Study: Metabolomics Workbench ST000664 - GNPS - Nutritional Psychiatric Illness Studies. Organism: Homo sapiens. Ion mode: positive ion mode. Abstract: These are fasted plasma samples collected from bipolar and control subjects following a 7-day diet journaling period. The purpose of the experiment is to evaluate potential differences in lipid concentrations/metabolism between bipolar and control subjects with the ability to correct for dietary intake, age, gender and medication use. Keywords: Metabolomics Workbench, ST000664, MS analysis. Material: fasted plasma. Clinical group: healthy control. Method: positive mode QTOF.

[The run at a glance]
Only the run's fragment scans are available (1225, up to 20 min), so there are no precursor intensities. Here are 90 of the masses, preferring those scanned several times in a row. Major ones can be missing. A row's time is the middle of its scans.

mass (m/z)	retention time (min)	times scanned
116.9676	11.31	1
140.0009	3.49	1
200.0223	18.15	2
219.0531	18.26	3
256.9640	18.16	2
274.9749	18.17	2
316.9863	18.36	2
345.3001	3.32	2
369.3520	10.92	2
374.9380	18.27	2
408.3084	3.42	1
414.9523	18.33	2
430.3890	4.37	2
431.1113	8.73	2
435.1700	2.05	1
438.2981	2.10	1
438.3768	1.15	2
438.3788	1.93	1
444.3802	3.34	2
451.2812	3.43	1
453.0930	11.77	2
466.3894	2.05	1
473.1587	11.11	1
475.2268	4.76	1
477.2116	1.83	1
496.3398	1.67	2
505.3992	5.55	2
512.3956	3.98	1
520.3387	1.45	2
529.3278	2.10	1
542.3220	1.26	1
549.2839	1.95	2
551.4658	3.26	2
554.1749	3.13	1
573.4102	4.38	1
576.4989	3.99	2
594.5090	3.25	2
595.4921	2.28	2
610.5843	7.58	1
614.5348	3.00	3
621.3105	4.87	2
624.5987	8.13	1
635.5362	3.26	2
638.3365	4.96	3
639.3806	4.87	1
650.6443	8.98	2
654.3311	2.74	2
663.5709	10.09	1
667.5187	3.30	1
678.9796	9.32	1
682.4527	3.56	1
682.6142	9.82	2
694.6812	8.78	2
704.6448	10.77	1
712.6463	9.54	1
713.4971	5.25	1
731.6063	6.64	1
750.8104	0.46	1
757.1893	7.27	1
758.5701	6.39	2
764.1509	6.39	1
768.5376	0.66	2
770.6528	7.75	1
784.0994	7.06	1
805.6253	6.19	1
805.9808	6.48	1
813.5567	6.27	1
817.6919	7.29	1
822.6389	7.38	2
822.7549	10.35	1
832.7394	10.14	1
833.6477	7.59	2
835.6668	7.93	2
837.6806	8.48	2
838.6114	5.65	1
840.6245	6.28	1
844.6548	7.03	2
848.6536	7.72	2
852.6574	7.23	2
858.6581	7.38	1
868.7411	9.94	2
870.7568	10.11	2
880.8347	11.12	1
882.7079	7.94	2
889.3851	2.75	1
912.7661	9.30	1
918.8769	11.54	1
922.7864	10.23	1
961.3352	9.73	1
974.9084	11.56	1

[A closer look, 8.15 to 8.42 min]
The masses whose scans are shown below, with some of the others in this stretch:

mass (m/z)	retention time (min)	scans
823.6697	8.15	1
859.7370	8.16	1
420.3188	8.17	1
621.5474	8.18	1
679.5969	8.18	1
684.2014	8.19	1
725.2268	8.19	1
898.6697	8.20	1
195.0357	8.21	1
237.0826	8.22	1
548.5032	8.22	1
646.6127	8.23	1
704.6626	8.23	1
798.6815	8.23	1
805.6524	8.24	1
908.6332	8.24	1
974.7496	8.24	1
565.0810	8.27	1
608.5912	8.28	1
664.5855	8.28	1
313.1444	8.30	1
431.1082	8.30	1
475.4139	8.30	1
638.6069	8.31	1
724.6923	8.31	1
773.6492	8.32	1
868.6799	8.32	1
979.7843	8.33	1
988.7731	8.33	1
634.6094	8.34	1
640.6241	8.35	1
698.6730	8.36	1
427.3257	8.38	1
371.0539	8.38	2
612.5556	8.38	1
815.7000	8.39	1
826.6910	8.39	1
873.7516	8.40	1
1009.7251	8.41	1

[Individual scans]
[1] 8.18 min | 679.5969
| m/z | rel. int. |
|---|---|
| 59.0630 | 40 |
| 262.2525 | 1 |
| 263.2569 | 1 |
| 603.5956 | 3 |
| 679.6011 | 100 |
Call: Best ion formula, uncertain: C41H79N2O5+. This ion alone may not settle the call.

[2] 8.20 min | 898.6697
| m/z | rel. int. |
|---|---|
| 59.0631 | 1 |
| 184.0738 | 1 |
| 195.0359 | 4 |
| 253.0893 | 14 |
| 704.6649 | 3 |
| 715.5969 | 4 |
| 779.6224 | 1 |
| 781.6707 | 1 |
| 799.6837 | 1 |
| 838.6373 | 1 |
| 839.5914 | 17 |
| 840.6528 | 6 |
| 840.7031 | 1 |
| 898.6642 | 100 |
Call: Best ion formula, uncertain: C52H94NNaO7P+. A better scan would help confirm this.
Peak formulas, by exact mass:
253.0893 C19H11N+•
839.5914 C49H85NaO7P+ loss of C3H9N
898.6642 precursor

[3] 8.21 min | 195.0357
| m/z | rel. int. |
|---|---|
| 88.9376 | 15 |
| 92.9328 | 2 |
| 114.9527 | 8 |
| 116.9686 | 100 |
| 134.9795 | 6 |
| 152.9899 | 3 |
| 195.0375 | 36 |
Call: Reads as inorganic or metal-containing ion.

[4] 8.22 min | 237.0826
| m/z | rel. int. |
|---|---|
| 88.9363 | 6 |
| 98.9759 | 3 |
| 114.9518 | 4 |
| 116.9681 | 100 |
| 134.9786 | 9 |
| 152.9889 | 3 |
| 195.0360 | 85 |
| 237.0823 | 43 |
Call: Reads as inorganic or metal-containing ion.

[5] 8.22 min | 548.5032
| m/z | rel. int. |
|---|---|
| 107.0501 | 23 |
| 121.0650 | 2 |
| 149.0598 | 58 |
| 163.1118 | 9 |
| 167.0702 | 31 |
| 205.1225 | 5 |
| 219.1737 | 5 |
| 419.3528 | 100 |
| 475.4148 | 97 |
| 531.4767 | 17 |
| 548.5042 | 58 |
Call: Likely Irganox 1076, CCCCCCCCCCCCCCCCCCOC(=O)CCc1cc(C(C)(C)C)c(O)c(C(C)(C)C)c1 or a close isomer (C35H62O3, [M+NH4]+). Likely class: Fatty Acyls.
Peak formulas, by exact mass:
107.0501 C7H7O+
149.0598 C9H9O2+
163.1118 C11H15O+
167.0702 C9H11O3+
205.1225 C13H17O2+
219.1737 C15H23O+
419.3528 C27H47O3+
475.4148 C31H55O3+ loss of C4H11N
531.4767 C35H63O3+ loss of NH3
548.5042 precursor

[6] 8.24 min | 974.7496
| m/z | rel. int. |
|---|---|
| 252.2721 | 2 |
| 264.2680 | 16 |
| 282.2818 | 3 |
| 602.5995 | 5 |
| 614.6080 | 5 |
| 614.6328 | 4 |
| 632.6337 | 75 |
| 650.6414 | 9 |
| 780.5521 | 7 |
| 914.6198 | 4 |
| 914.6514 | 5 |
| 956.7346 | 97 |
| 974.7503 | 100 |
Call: Composition C54H104NO13+; not identified further.

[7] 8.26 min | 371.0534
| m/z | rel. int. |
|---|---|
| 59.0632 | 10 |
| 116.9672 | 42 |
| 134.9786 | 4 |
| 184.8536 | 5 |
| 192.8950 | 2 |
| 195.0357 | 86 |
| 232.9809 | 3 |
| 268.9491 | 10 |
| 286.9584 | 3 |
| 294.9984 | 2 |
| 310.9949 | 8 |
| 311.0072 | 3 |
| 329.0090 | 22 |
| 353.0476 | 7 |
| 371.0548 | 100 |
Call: Reads as metal adduct ion.

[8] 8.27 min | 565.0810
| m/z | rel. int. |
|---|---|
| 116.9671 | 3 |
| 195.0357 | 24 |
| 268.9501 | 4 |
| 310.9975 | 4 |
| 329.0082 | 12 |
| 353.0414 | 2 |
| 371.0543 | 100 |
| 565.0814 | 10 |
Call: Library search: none. Formula candidates: C27H22N2O8PS+ 0.09.

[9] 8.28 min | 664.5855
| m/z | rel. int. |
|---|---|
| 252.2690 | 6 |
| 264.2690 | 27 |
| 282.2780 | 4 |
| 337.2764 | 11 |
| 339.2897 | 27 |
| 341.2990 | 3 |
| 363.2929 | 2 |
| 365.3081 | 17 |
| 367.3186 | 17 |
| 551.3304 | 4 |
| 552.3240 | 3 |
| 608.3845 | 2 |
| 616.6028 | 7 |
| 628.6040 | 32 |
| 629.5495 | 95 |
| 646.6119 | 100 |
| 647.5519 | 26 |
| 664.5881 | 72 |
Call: Composition C41H78NO5+; not identified further.
Peak formulas, by exact mass:
252.2690 C17H34N+
264.2690 C18H34N+
282.2780 C18H36NO+
337.2764 C21H37O3+
339.2897 C21H39O3+
365.3081 C23H41O3+
629.5495 C41H73O4+ loss of H2O + NH3
664.5881 precursor

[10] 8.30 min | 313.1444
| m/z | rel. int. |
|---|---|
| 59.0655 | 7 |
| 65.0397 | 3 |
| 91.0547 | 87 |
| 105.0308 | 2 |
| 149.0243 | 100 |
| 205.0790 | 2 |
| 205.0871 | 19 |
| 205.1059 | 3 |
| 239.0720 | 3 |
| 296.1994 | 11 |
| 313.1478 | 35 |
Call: Likely Benzyl butyl phthalate, CCCCOC(=O)c1ccccc1C(=O)OCc1ccccc1 or a close isomer (C19H20O4, [M+H]+). Likely class: Benzene and substituted derivatives.
Peak formulas, by exact mass:
91.0547 C7H7+
149.0243 C8H5O3+
205.0871 C12H13O3+
313.1478 precursor
Ranked candidates for C19H20O4 [M+H]+:
Benzyl butyl phthalate, CCCCOC(=O)c1ccccc1C(=O)OCc1ccccc1, p=0.45
other, p=0.55

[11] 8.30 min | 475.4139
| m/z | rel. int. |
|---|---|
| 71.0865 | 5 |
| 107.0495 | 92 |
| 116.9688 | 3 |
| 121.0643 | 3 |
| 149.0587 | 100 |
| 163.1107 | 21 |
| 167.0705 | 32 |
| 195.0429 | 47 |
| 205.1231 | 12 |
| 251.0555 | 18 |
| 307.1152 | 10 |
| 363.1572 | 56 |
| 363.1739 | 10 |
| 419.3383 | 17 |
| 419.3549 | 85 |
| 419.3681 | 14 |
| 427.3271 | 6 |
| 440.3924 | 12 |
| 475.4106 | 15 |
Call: Composition C31H55O3+; not identified further. A better scan would help confirm this.

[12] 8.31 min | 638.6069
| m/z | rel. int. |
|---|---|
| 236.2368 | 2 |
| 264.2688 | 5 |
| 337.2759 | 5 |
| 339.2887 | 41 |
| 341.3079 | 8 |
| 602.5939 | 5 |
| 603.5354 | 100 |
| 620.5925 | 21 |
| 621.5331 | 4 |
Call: Best ion formula, uncertain: C40H80NO4+. Some main peaks are unassigned, so the spectrum may be mixed.

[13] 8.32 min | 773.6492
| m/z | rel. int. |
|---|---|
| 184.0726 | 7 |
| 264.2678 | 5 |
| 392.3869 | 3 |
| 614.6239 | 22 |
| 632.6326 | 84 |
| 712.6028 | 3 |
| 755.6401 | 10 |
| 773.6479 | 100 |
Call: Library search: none. Formula: undetermined. Neutral losses: H2O to 755.6401, C2H8NO4P to 632.6326.

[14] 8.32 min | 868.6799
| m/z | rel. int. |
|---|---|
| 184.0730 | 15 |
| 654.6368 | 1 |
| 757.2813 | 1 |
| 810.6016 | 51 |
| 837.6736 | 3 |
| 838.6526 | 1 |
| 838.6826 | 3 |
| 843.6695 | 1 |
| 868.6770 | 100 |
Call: A weak lead: PC 40:0, C48H96NO8P, [M+Na]+.
Peak formulas, by exact mass:
810.6016 C44H86NNaO8P+ loss of C4H10
868.6770 precursor

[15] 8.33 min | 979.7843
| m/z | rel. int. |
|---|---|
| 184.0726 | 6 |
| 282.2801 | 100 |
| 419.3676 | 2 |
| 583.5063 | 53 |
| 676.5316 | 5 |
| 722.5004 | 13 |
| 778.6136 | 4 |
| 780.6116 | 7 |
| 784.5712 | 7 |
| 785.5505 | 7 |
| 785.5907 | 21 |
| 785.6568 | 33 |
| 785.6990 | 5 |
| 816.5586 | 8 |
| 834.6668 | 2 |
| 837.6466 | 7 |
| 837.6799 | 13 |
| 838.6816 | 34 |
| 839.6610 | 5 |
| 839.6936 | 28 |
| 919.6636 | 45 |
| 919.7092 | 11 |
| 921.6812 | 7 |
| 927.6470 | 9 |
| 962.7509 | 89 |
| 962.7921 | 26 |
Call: Likely formula C57H104NO8P ([M+NH4]+, ion C57H108N2O8P+). Likely class: Glycerophospholipids.
Peak formulas, by exact mass:
184.0726 C5H15NO4P+
282.2801 C18H36NO+
676.5316 C37H75NO7P+
722.5004 C40H71N2O7P+•
778.6136 C46H85NO6P+
785.5907 C44H84NO8P+•
837.6466 C48H90N2O7P+
837.6799 C50H94O7P+
838.6816 C50H95O7P+•
839.6936 C50H96O7P+
919.7092 C54H98NO8P+•
Ranked candidates for C57H104NO8P [M+NH4]+:
CCC=CCC=CCC=CCC=CCC=CCCCCCCCCCCCCCCCCCCCC(=O)OCC(O)COP(=O)(O)OCCNC(=O)CCCCCCCCCCCCCCC, p=0.23
CCCCCC=CCC=CCC=CCC=CCC=CCCC(=O)OC(COCCCCCCCCCCCCCC)COP(=O)(O)OCCNC(=O)CCCCCCCCCCCCCCC, p=0.15
CCC=CCC=CCC=CCC=CCC=CCCCC(=O)OC(COCCCCCCCCCCCCCCCC)COP(=O)(O)OCCNC(=O)CCCCCCCCCCCCCCC, p=0.06
CCC=CCC=CCC=CCC=CCCCCC(=O)OC(COCCCCCCCCCCC=CCCCCCC)COP(=O)(O)OCCNC(=O)CCCCCCCCCCCCCCC, p=0.04
other, p=0.52

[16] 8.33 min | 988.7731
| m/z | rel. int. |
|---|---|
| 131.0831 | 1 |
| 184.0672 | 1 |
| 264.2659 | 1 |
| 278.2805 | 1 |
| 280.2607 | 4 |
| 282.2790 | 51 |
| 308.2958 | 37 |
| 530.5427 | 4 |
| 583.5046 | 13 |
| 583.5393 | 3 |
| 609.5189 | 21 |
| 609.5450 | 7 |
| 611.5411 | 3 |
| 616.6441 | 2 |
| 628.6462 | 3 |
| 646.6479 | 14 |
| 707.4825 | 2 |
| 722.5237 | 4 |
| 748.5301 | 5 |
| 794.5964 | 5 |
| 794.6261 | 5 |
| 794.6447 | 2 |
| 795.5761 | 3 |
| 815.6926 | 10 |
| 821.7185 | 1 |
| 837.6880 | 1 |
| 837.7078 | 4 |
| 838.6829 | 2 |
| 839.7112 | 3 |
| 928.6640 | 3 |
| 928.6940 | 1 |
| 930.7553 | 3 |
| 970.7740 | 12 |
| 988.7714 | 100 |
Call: Best ion formula, uncertain: C59H107NO8P+.
Peak formulas, by exact mass:
282.2790 C18H36NO+
308.2958 C20H38NO+
609.5450 C38H73O5+
611.5411 C41H71O3+
748.5301 C43H75NO7P+
815.6926 C48H96O7P+
988.7714 precursor
Ranked candidates for C59H106NO8P [M+H]+:
CCC=CCC=CCC=CCC=CCC=CCCCCCC(=O)OC(COC=CCCCCCCCCCCCCCC)COP(=O)(O)OCCNC(=O)CCCCCCCCCCCCCCC, p=0.04
CCC=CCC=CCC=CCCCCCCCCCC(=O)OC(COC=CCCCCCCC=CCC=CCCCCC)COP(=O)(O)OCCNC(=O)CCCCCCCCCCCCCCC, p=0.04
CCC=CCC=CCC=CCC=CCCCCCCC(=O)OC(COC=CCCCCCCCCC=CCCCCCC)COP(=O)(O)OCCNC(=O)CCCCCCCCCCCCCCC, p=0.04
CCC=CCC=CCC=CCC=CCCCCC(=O)OC(COC=CCCCCCCCCC=CCCCCCCCC)COP(=O)(O)OCCNC(=O)CCCCCCCCCCCCCCC, p=0.04
CCC=CCC=CCC=CCC=CCC=CCCCCCCCC(=O)OC(COC=CCCCCCCCCCCCC)COP(=O)(O)OCCNC(=O)CCCCCCCCCCCCCCC, p=0.04
other, p=0.80

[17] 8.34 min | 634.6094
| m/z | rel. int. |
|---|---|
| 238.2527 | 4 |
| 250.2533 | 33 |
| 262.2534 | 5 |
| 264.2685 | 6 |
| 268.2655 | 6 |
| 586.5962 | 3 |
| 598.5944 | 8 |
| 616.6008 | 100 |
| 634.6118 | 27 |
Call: Likely formula C41H79NO3 ([M+H]+, ion C41H80NO3+). Likely class: Sphingolipids.
Peak formulas, by exact mass:
250.2533 C17H32N+
262.2534 C18H32N+
264.2685 C18H34N+
268.2655 C17H34NO+
598.5944 C41H76NO+ loss of 2 H2O
616.6008 C41H78NO2+ loss of H2O
634.6118 precursor

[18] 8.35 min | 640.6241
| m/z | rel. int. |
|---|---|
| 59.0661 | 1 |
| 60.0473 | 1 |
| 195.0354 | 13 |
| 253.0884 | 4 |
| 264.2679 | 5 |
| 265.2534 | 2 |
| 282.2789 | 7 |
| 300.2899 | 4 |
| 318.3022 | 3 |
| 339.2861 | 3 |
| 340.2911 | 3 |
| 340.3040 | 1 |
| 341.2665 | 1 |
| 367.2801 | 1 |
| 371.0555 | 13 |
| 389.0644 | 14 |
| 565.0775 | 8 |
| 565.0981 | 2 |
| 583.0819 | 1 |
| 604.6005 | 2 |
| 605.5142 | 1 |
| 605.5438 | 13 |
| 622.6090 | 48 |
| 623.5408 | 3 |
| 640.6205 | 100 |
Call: Best ion formula, uncertain: C40H82NO4+. A better scan would help confirm this.

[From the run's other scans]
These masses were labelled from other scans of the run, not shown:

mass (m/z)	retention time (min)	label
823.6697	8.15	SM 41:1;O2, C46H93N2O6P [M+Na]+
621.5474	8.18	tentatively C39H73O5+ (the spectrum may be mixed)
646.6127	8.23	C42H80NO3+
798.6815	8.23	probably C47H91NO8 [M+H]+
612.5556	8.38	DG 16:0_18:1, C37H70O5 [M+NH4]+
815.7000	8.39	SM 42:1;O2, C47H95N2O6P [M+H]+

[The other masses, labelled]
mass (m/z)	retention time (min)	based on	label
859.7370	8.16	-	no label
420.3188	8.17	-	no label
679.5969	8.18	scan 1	tentatively C41H79N2O5+
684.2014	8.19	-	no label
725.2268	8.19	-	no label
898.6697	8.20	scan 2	tentatively C52H94NNaO7P+
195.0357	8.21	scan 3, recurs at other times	probably an inorganic or metal-containing ion (perhaps background, or a peak's tail)
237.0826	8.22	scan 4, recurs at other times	probably an inorganic or metal-containing ion (perhaps background, or a peak's tail)
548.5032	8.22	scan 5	likely Irganox 1076 or an isomer, C35H62O3 [M+NH4]+, usually a lab contaminant
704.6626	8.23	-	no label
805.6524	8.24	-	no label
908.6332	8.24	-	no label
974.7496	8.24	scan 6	probably C54H104NO13+
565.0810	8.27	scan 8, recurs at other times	no label (perhaps background, or a peak's tail)
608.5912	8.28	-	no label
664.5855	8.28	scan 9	C41H78NO5+
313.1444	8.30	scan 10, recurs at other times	likely Benzyl butyl phthalate or an isomer, C19H20O4 [M+H]+, usually a lab contaminant (perhaps background, or a peak's tail)
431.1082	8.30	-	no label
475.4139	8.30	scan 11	probably C31H55O3+
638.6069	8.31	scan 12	tentatively C40H80NO4+ (the spectrum may be mixed)
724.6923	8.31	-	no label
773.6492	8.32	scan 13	no label
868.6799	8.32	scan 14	tentatively PC 40:0, C48H96NO8P [M+Na]+
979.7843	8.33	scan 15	probably C57H104NO8P [M+NH4]+
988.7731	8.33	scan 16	tentatively C59H107NO8P+
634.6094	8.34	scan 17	probably C41H79NO3 [M+H]+
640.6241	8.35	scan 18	tentatively C40H82NO4+
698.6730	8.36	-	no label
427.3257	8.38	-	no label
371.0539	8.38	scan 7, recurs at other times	probably a metal adduct ion (perhaps background, or a peak's tail)
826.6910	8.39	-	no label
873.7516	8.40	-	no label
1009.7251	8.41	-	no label